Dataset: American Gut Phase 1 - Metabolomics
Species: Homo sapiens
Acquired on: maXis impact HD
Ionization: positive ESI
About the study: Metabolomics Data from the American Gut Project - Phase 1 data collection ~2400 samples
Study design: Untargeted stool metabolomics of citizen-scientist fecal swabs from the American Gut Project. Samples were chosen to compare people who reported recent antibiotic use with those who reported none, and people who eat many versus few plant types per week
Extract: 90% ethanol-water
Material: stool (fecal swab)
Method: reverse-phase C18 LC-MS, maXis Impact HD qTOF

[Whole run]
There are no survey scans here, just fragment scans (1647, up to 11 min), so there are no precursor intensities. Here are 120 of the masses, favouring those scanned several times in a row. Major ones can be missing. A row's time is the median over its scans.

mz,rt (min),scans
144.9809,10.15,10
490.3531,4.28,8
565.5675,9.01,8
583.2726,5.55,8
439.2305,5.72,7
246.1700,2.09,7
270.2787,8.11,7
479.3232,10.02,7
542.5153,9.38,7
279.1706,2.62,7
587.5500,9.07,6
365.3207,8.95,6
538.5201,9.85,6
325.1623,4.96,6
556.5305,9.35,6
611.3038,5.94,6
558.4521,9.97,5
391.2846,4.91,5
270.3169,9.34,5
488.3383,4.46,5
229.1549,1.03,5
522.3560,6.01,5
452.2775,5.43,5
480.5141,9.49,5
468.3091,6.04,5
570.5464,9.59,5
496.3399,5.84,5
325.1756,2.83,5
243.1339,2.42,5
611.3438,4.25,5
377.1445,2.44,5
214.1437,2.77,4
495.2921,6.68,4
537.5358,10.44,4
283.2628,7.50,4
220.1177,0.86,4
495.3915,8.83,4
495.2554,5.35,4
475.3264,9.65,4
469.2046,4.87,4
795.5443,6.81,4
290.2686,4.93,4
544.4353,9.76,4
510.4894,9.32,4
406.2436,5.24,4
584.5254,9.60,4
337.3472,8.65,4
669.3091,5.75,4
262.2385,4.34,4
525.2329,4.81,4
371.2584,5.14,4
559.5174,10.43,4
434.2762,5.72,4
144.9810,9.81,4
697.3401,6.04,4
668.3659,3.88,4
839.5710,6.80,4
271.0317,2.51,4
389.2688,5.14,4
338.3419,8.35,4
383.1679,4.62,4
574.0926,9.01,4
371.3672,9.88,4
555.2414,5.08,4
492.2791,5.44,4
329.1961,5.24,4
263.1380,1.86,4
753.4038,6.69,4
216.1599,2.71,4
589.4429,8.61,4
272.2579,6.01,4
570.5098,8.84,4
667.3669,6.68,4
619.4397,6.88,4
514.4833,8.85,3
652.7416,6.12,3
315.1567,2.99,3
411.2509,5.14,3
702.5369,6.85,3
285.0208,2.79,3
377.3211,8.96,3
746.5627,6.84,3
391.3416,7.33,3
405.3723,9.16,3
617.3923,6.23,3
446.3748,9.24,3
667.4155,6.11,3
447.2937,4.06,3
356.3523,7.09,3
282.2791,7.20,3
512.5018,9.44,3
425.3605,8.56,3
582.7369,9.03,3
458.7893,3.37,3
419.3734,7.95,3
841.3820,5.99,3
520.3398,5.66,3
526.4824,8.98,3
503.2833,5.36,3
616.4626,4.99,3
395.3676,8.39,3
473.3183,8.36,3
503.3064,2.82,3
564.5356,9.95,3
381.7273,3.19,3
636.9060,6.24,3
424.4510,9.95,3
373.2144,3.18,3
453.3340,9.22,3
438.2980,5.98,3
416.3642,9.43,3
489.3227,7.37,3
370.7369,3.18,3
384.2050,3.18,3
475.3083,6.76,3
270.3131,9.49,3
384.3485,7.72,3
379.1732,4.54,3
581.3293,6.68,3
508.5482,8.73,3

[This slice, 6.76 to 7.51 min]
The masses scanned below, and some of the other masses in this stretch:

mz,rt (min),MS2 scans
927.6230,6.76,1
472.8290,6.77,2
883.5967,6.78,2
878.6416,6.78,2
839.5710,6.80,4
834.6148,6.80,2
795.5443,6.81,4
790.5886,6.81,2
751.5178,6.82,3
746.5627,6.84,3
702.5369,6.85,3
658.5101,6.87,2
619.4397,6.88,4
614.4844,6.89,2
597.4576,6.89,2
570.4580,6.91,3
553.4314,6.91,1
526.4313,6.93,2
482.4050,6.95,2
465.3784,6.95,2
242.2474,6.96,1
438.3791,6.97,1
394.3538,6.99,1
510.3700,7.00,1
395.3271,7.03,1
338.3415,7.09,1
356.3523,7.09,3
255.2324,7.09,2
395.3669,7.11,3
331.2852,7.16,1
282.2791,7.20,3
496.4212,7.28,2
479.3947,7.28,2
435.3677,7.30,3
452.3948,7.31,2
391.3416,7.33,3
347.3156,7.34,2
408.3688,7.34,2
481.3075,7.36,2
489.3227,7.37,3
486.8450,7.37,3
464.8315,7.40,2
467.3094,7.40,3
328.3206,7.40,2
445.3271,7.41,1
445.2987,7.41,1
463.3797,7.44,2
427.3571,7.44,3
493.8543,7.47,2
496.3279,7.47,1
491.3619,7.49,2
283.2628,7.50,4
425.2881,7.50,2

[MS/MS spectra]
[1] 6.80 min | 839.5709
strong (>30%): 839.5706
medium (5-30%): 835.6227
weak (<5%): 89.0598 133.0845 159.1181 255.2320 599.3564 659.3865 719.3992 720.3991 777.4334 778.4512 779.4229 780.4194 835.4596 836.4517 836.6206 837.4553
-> Ion formula probably C41H84NaO15+. Another ion of the same compound would help confirm this.

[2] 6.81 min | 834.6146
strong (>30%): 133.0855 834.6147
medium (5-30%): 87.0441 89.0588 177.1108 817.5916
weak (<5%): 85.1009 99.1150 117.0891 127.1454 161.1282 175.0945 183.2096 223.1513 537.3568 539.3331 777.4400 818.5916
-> C41H88NO15+; most likely C41H84O15 as [M+NH4]+. No structure assigned. A better scan would help confirm this. Confidence 0.70.
Possible structures for C41H84O15 [M+NH4]+ (probability): CCCCCCCCCCCCCOCCOCCOCCOCCOCCOCCOCCOCCOCCOCCOCCOCCOCCOCCO (0.30); other (0.70)
Fragment ions: m/z 834.6147 C41H88NO15+ (precursor); m/z 183.2096 C13H27+; m/z 177.1108 C8H17O4+; m/z 133.0855 C6H13O3+; m/z 89.0588 C4H9O2+; m/z 87.0441 C4H7O2+; m/z 85.1009 C6H13+

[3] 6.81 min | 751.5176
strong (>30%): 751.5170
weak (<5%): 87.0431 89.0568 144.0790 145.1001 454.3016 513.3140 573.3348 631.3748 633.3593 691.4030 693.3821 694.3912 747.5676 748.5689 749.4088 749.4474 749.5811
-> Ion formula probably C37H76NaO13+. Another ion of the same compound would help confirm this.

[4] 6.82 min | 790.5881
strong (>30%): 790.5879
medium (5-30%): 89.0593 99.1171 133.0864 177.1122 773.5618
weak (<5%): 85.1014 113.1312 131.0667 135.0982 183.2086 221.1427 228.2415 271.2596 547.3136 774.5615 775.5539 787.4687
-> C39H84NO14+; most likely C39H80O14 as [M+NH4]+. No structure assigned. Confidence 0.88. Likely class: Organooxygen compounds. A better scan would help confirm this.
Possible structures for C39H80O14 [M+NH4]+ (probability): CCCCCCCCCCCCCOCCOCCOCCOCCOCCOCCOCCOCCOCCOCCOCCOCCOCCO (0.28); other (0.72)
Fragment ions: m/z 790.5879 C39H84NO14+ (precursor); m/z 773.5618 C39H81O14+ (NH3 lost); m/z 177.1122 C8H17O4+; m/z 133.0864 C6H13O3+; m/z 113.1312 C8H17+; m/z 99.1171 C7H15+; m/z 89.0593 C4H9O2+; m/z 85.1014 C6H13+

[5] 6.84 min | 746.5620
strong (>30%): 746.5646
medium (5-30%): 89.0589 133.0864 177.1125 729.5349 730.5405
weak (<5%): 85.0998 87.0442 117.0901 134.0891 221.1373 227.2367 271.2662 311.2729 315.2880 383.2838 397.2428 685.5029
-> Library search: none. No formula scored well. Low-mass fragments fit 117.0901 C6H13O2+, 89.0589 C4H9O2+, 87.0442 C4H7O2+. Often a marker: 89.0589 (polyethylene glycol unit); isomers are possible.

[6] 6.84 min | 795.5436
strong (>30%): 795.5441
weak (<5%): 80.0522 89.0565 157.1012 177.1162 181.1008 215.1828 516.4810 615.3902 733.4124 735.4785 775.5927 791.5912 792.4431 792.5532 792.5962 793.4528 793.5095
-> Comes out with scan 4, and the two masses fit one molecule, C39H80O14, as [M+NH4]+ there and [M+Na]+ here. That would make the ion C39H80NaO14+.

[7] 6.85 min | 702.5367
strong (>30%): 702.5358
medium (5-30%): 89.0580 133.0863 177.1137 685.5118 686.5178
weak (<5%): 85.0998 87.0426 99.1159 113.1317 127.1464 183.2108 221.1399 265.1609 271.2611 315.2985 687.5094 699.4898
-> Ion formula probably C35H76NO12+. A better scan would help confirm this.

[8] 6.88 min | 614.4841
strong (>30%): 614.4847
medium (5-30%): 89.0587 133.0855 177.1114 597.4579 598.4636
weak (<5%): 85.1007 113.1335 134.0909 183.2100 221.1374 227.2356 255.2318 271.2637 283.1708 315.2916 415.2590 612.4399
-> Composition C31H68NO10+; not identified further. Confidence 0.98. Likely class: Organooxygen compounds.
Fragment ions: m/z 614.4847 C31H68NO10+ (precursor); m/z 315.2916 C22H37N+•; m/z 255.2318 C16H31O2+; m/z 227.2356 C15H31O+; m/z 221.1374 C10H21O5+; m/z 183.2100 C13H27+; m/z 177.1114 C8H17O4+; m/z 133.0855 C6H13O3+; m/z 89.0587 C4H9O2+; m/z 85.1007 C6H13+

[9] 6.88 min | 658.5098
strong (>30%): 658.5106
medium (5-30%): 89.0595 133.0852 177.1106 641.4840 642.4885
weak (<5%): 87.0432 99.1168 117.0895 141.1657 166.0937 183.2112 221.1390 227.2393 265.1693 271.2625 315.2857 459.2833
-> [M+NH4]+ of C33H68O11; a weak lead is C13-Alcohol-10-ethoxylate, CCCCCCCCCCCCCOCCOCCOCCOCCOCCOCCOCCOCCOCCOCCO or something close to it. Confidence 0.52. Likely class: Organooxygen compounds.
Possible structures for C33H68O11 [M+NH4]+ (probability): C13-Alcohol-10-ethoxylate, CCCCCCCCCCCCCOCCOCCOCCOCCOCCOCCOCCOCCOCCOCCO (0.40); CC(C)CCCCCCCCCCOCCOCCOCCOCCOCCOCCOCCOCCOCCOCCO (0.07); other (0.53)
Fragment ions: m/z 658.5106 C33H72NO11+ (precursor); m/z 271.2625 C17H35O2+; m/z 177.1106 C8H17O4+; m/z 133.0852 C6H13O3+; m/z 99.1168 C7H15+; m/z 89.0595 C4H9O2+; m/z 87.0432 C4H7O2+

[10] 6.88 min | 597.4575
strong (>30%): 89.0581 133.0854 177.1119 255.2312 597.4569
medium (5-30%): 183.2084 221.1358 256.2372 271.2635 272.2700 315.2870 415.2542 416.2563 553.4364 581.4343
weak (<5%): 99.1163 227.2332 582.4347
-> Ion formula probably C31H65O10+. A better scan would help confirm this. Confidence 0.78.
Possible structures for C31H64O10 [M+H]+ (probability): CCCCCCCCCCCCCOCCOCCOCCOCCOCCOCCOCCOCCOCCO (0.10); COCCCCCCC(OC)C(CCCCCCCCOCCOCCOCCOCCOCCOCCO)OC (0.04); other (0.86)
Fragment ions: m/z 597.4569 C31H65O10+ (precursor); m/z 315.2870 C19H39O3+; m/z 255.2312 C16H31O2+; m/z 177.1119 C8H17O4+; m/z 133.0854 C6H13O3+; m/z 99.1163 C7H15+

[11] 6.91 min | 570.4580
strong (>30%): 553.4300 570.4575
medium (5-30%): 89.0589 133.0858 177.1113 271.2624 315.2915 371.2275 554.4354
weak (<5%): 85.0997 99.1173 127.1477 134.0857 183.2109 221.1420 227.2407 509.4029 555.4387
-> C29H64NO9+; most likely C29H60O9 as [M+NH4]+. No structure assigned. Confidence 0.96. Likely class: Organooxygen compounds.
Possible structures for C29H60O9 [M+NH4]+ (probability): CCCCCCCCCCCCCOCCOCCOCCOCCOCCOCCOCCOCCO (0.33); CC(C)CCCCCCCCCCOCCOCCOCCOCCOCCOCCOCCOCCO (0.07); other (0.60)
Fragment ions: m/z 570.4575 C29H64NO9+ (precursor); m/z 553.4300 C29H61O9+ (NH3 lost); m/z 509.4029 C27H57O8+ (C2H7NO lost); m/z 371.2275 C16H35O9+ (C13H29N lost); m/z 271.2624 C17H35O2+; m/z 183.2109 C13H27+; m/z 177.1113 C8H17O4+; m/z 133.0858 C6H13O3+; m/z 99.1173 C7H15+; m/z 89.0589 C4H9O2+

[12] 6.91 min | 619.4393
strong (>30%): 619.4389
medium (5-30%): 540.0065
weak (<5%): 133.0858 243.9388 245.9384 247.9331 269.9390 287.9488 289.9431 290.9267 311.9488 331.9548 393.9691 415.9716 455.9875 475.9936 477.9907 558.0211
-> Ion formula probably C31H64NaO10+. Another ion of the same compound would help confirm this.

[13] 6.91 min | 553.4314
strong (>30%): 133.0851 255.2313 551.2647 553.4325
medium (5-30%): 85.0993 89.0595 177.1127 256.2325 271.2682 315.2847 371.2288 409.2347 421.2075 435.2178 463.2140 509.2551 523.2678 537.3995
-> Appears at about the same time as scan 11, and together they fit one molecule, C29H60O9, as [M+NH4]+ there and [M+H]+ here. That would make the ion C29H61O9+.

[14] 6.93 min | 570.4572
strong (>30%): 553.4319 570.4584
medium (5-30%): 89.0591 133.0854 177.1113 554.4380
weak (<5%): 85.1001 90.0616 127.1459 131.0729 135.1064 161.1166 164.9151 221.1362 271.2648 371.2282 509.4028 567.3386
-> Ion formula probably C29H64NO9+. A better scan would help confirm this.

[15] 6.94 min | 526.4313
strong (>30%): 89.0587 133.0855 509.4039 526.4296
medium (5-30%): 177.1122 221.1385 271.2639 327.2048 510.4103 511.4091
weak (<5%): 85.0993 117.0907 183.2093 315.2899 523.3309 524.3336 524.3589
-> C27H60NO8+; most likely C27H56O8 as [M+NH4]+. No structure assigned. Confidence 0.90. Likely class: Organooxygen compounds.
Possible structures for C27H56O8 [M+NH4]+ (probability): CCCCCCCCCCCCCOCCOCCOCCOCCOCCOCCOCCO (0.23); CC(C)CCCCCCCCCCOCCOCCOCCOCCOCCOCCOCCO (0.16); other (0.61)
Fragment ions: m/z 526.4296 C27H60NO8+ (precursor); m/z 509.4039 C27H57O8+ (NH3 lost)

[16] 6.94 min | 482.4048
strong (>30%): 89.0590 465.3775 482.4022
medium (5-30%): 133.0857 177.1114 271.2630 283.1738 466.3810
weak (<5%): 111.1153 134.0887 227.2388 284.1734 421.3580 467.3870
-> C25H56NO7+; most likely C25H52O7 as [M+NH4]+. No structure assigned. Confidence 0.89. Likely class: Organooxygen compounds.
Possible structures for C25H52O7 [M+NH4]+ (probability): CCCCCCCCCCCCCOCCOCCOCCOCCOCCOCCO (0.33); CC(C)CCCCCCCCCCOCCOCCOCCOCCOCCOCCO (0.15); other (0.52)
Fragment ions: m/z 482.4022 C25H56NO7+ (precursor); m/z 465.3775 C25H53O7+ (NH3 lost); m/z 283.1738 C12H27O7+ (C13H29N lost)

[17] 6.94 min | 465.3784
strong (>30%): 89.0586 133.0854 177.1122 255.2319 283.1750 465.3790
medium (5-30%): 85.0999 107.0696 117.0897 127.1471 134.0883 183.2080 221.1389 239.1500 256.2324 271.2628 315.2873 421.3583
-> Comes out with scan 16, and together they fit one molecule, C25H52O7, as [M+NH4]+ there and [M+H]+ here. The ion is then C25H53O7+.
Possible structures for C25H52O7 [M+H]+ (probability): CCCCCCCCCCCCCOCCOCCOCCOCCOCCOCCO (0.26); CC(C)CCCCCCCCCCOCCOCCOCCOCCOCCOCCO (0.04); other (0.70)
Fragment ions: m/z 465.3790 C25H53O7+ (precursor); m/z 315.2873 C19H39O3+ (C6H14O4 lost); m/z 283.1750 C12H27O7+ (C13H26 lost); m/z 271.2628 C17H35O2+ (C8H18O5 lost); m/z 127.1471 C9H19+; m/z 117.0897 C6H13O2+; m/z 107.0696 C4H11O3+; m/z 85.0999 C6H13+

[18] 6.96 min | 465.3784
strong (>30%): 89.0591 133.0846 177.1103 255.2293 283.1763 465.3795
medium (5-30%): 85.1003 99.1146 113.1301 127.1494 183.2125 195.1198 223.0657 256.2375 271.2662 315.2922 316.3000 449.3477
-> Elutes with scan 16, and the two masses fit one molecule, C25H52O7, as [M+NH4]+ there and [M+H]+ here. So this ion is probably C25H53O7+.

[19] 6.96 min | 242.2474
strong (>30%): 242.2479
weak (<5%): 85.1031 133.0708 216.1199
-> Composition C15H32NO+; not identified further. A better scan would help confirm this.

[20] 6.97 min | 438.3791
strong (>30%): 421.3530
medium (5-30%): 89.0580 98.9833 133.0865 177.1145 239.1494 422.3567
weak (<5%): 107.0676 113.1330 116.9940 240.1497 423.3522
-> Ion formula probably C23H52NO6+. Another ion of the same compound would help confirm this.

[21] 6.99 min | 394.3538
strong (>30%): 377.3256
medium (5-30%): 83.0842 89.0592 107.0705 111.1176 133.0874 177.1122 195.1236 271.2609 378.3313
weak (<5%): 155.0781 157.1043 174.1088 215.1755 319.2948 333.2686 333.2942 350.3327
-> [M+NH4]+ of C21H44O5; a weak lead is 2-[2-[2-(2-tridecoxyethoxy)ethoxy]ethoxy]ethanol, CCCCCCCCCCCCCOCCOCCOCCOCCO or something close to it. Confidence 0.54. Likely class: Organooxygen compounds. A better scan would help confirm this.
Fragment ions: m/z 377.3256 C21H45O5+ (NH3 lost); m/z 107.0705 C4H11O3+

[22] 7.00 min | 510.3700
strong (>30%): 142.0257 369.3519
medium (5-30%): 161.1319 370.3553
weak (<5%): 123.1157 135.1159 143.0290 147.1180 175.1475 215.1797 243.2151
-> Likely CC(C)CCCC(C)C1CCC2C3CC=C4CC(OP(=O)(O)OCCN)CCC4(C)C3CCC12C or a close isomer (C29H52NO4P, [M+H]+). Confidence 0.76. Likely class: Steroids and steroid derivatives.
Possible structures for C29H52NO4P [M+H]+ (probability): CC(C)CCCC(C)C1CCC2C3CC=C4CC(OP(=O)(O)OCCN)CCC4(C)C3CCC12C (0.35); other (0.65)
Fragment ions: m/z 161.1319 C12H17+; m/z 142.0257 C2H9NO4P+; m/z 135.1159 C10H15+; m/z 123.1157 C9H15+

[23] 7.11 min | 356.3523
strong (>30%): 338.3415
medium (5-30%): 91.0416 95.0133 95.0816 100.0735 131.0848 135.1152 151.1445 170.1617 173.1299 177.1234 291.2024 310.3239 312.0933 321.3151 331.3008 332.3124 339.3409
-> Composition C22H46NO2+; not identified further. Confidence 0.99.
Fragment ions: m/z 338.3415 C22H44NO+ (H2O lost); m/z 321.3151 C22H41O+ (H2O + NH3 lost)

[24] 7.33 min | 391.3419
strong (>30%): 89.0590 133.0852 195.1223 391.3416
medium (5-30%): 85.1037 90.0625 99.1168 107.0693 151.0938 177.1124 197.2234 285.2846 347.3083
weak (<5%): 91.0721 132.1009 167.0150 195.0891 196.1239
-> C22H47O5+; most likely C22H46O5 as [M+H]+. No structure assigned. Confidence 0.98. Likely class: Organooxygen compounds.
Possible structures for C22H46O5 [M+H]+ (probability): 2-[2-[2-(2-tetradecoxyethoxy)ethoxy]ethoxy]ethanol, CCCCCCCCCCCCCCOCCOCCOCCOCCO (0.48); other (0.52)
Fragment ions: m/z 391.3416 C22H47O5+ (precursor); m/z 195.1223 C8H19O5+ (C14H28 lost); m/z 107.0693 C4H11O3+; m/z 99.1168 C7H15+

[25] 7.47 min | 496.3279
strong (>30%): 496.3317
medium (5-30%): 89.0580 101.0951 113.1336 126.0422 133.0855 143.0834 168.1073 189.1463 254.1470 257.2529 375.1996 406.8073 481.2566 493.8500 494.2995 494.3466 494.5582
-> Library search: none. No formula scored well. Low-mass fragments fit 133.0855 C6H13O3+. Often a marker: 133.0855 (polyethylene glycol unit); isomers are possible.

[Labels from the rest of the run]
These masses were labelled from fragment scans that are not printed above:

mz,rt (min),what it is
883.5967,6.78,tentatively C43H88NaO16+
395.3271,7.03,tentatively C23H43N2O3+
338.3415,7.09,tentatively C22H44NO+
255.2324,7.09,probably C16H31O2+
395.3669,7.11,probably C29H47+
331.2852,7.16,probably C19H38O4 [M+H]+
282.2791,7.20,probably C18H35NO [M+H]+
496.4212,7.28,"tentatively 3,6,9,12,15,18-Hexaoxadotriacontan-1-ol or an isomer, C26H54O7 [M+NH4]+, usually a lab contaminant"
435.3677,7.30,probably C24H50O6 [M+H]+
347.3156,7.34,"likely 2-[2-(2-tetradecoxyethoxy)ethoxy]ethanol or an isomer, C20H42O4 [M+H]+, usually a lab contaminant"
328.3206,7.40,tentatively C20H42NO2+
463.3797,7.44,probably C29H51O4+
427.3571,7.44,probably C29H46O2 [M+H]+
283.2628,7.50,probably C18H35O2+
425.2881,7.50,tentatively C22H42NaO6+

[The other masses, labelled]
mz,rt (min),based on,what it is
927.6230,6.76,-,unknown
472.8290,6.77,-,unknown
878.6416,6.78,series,"likely an ethoxylated polymer, one of a series 44.026 Da apart in neutral mass"
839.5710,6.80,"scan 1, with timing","probably [M+Na]+ of the molecule that gives 834.6148 (C41H84O15), in a PEG-type series, so probably a contaminant"
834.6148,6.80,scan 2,"probably C41H84O15 [M+NH4]+, in a PEG-type series, so probably a contaminant"
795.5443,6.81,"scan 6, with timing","probably [M+Na]+ of the molecule that gives 790.5886 (C39H80O14), in a PEG-type series, so probably a contaminant"
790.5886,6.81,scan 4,"probably C39H80O14 [M+NH4]+, in a PEG-type series, so probably a contaminant"
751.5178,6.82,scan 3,tentatively C37H76NaO13+
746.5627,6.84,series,"likely an ethoxylated polymer, one of a series 44.026 Da apart in neutral mass"
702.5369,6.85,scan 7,"tentatively C35H76NO12+, in a PEG-type series, so probably a contaminant"
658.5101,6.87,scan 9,"tentatively C13-Alcohol-10-ethoxylate or an isomer, C33H68O11 [M+NH4]+, usually a lab contaminant"
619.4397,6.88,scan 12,tentatively C31H64NaO10+
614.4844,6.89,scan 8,"C31H68NO10+, in a PEG-type series, so probably a contaminant"
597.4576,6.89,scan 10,tentatively C31H65O10+
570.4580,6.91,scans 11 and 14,"probably C29H60O9 [M+NH4]+, in a PEG-type series, so probably a contaminant"
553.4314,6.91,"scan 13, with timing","probably [M+H]+ of the molecule that gives 570.4580 (C29H60O9), in a PEG-type series, so probably a contaminant"
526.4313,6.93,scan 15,"probably C27H56O8 [M+NH4]+, in a PEG-type series, so probably a contaminant"
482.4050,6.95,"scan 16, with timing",probably [M+NH4]+ of the molecule that gives 465.3784 (C25H52O7)
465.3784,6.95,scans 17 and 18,probably C25H52O7 [M+H]+
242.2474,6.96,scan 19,probably C15H32NO+
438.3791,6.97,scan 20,"tentatively C23H52NO6+, in a PEG-type series, so probably a contaminant"
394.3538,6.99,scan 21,"tentatively 2-[2-[2-(2-tridecoxyethoxy)ethoxy]ethoxy]ethanol or an isomer, C21H44O5 [M+NH4]+, usually a lab contaminant"
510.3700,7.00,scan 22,"likely CC(C)CCCC(C)C1CCC2C3CC=C4CC(OP(=O)(O)OCCN)CCC4(C)C3CCC12C or an isomer, C29H52NO4P [M+H]+"
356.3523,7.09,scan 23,C22H46NO2+
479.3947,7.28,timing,"probably [M+H]+ of the molecule that gives 496.4212 (tentatively 3,6,9,12,15,18-Hexaoxadotriacontan-1-ol or an isomer), usually a lab contaminant"
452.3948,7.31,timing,probably [M+NH4]+ of the molecule that gives 435.3677 (C24H50O6)
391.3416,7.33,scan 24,probably C22H46O5 [M+H]+
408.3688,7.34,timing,probably [M+NH4]+ of the molecule that gives 391.3416 (C22H46O5)
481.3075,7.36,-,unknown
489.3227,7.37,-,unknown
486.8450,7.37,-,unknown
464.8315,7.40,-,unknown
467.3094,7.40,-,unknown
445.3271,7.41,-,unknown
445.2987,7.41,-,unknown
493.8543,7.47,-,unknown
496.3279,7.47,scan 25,unknown
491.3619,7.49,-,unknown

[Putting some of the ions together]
- At 6.80 min, 2 masses probably come from one molecule, C41H84O15, in a PEG-type series, so probably a contaminant: 834.6148 [M+NH4]+ and 839.5710 [M+Na]+.
- At 6.81 min, 2 masses probably come from one molecule, C39H80O14, in a PEG-type series, so probably a contaminant: 790.5886 [M+NH4]+ and 795.5443 [M+Na]+.
- At 6.91 min, 2 masses probably come from one molecule, C29H60O9, in a PEG-type series, so probably a contaminant: 570.4580 [M+NH4]+ and 553.4314 [M+H]+.
- At 6.95 min, 2 masses probably come from one molecule, C25H52O7: 465.3784 [M+H]+ and 482.4050 [M+NH4]+.
- At 7.28 min, 2 masses probably come from one molecule, tentatively 3,6,9,12,15,18-Hexaoxadotriacontan-1-ol or an isomer (C26H54O7), usually a lab contaminant: 496.4212 [M+NH4]+ and 479.3947 [M+H]+.
- At 7.30 min, 2 masses probably come from one molecule, C24H50O6: 435.3677 [M+H]+ and 452.3948 [M+NH4]+.
- At 7.33 min, 2 masses probably come from one molecule, C22H46O5: 391.3416 [M+H]+ and 408.3688 [M+NH4]+.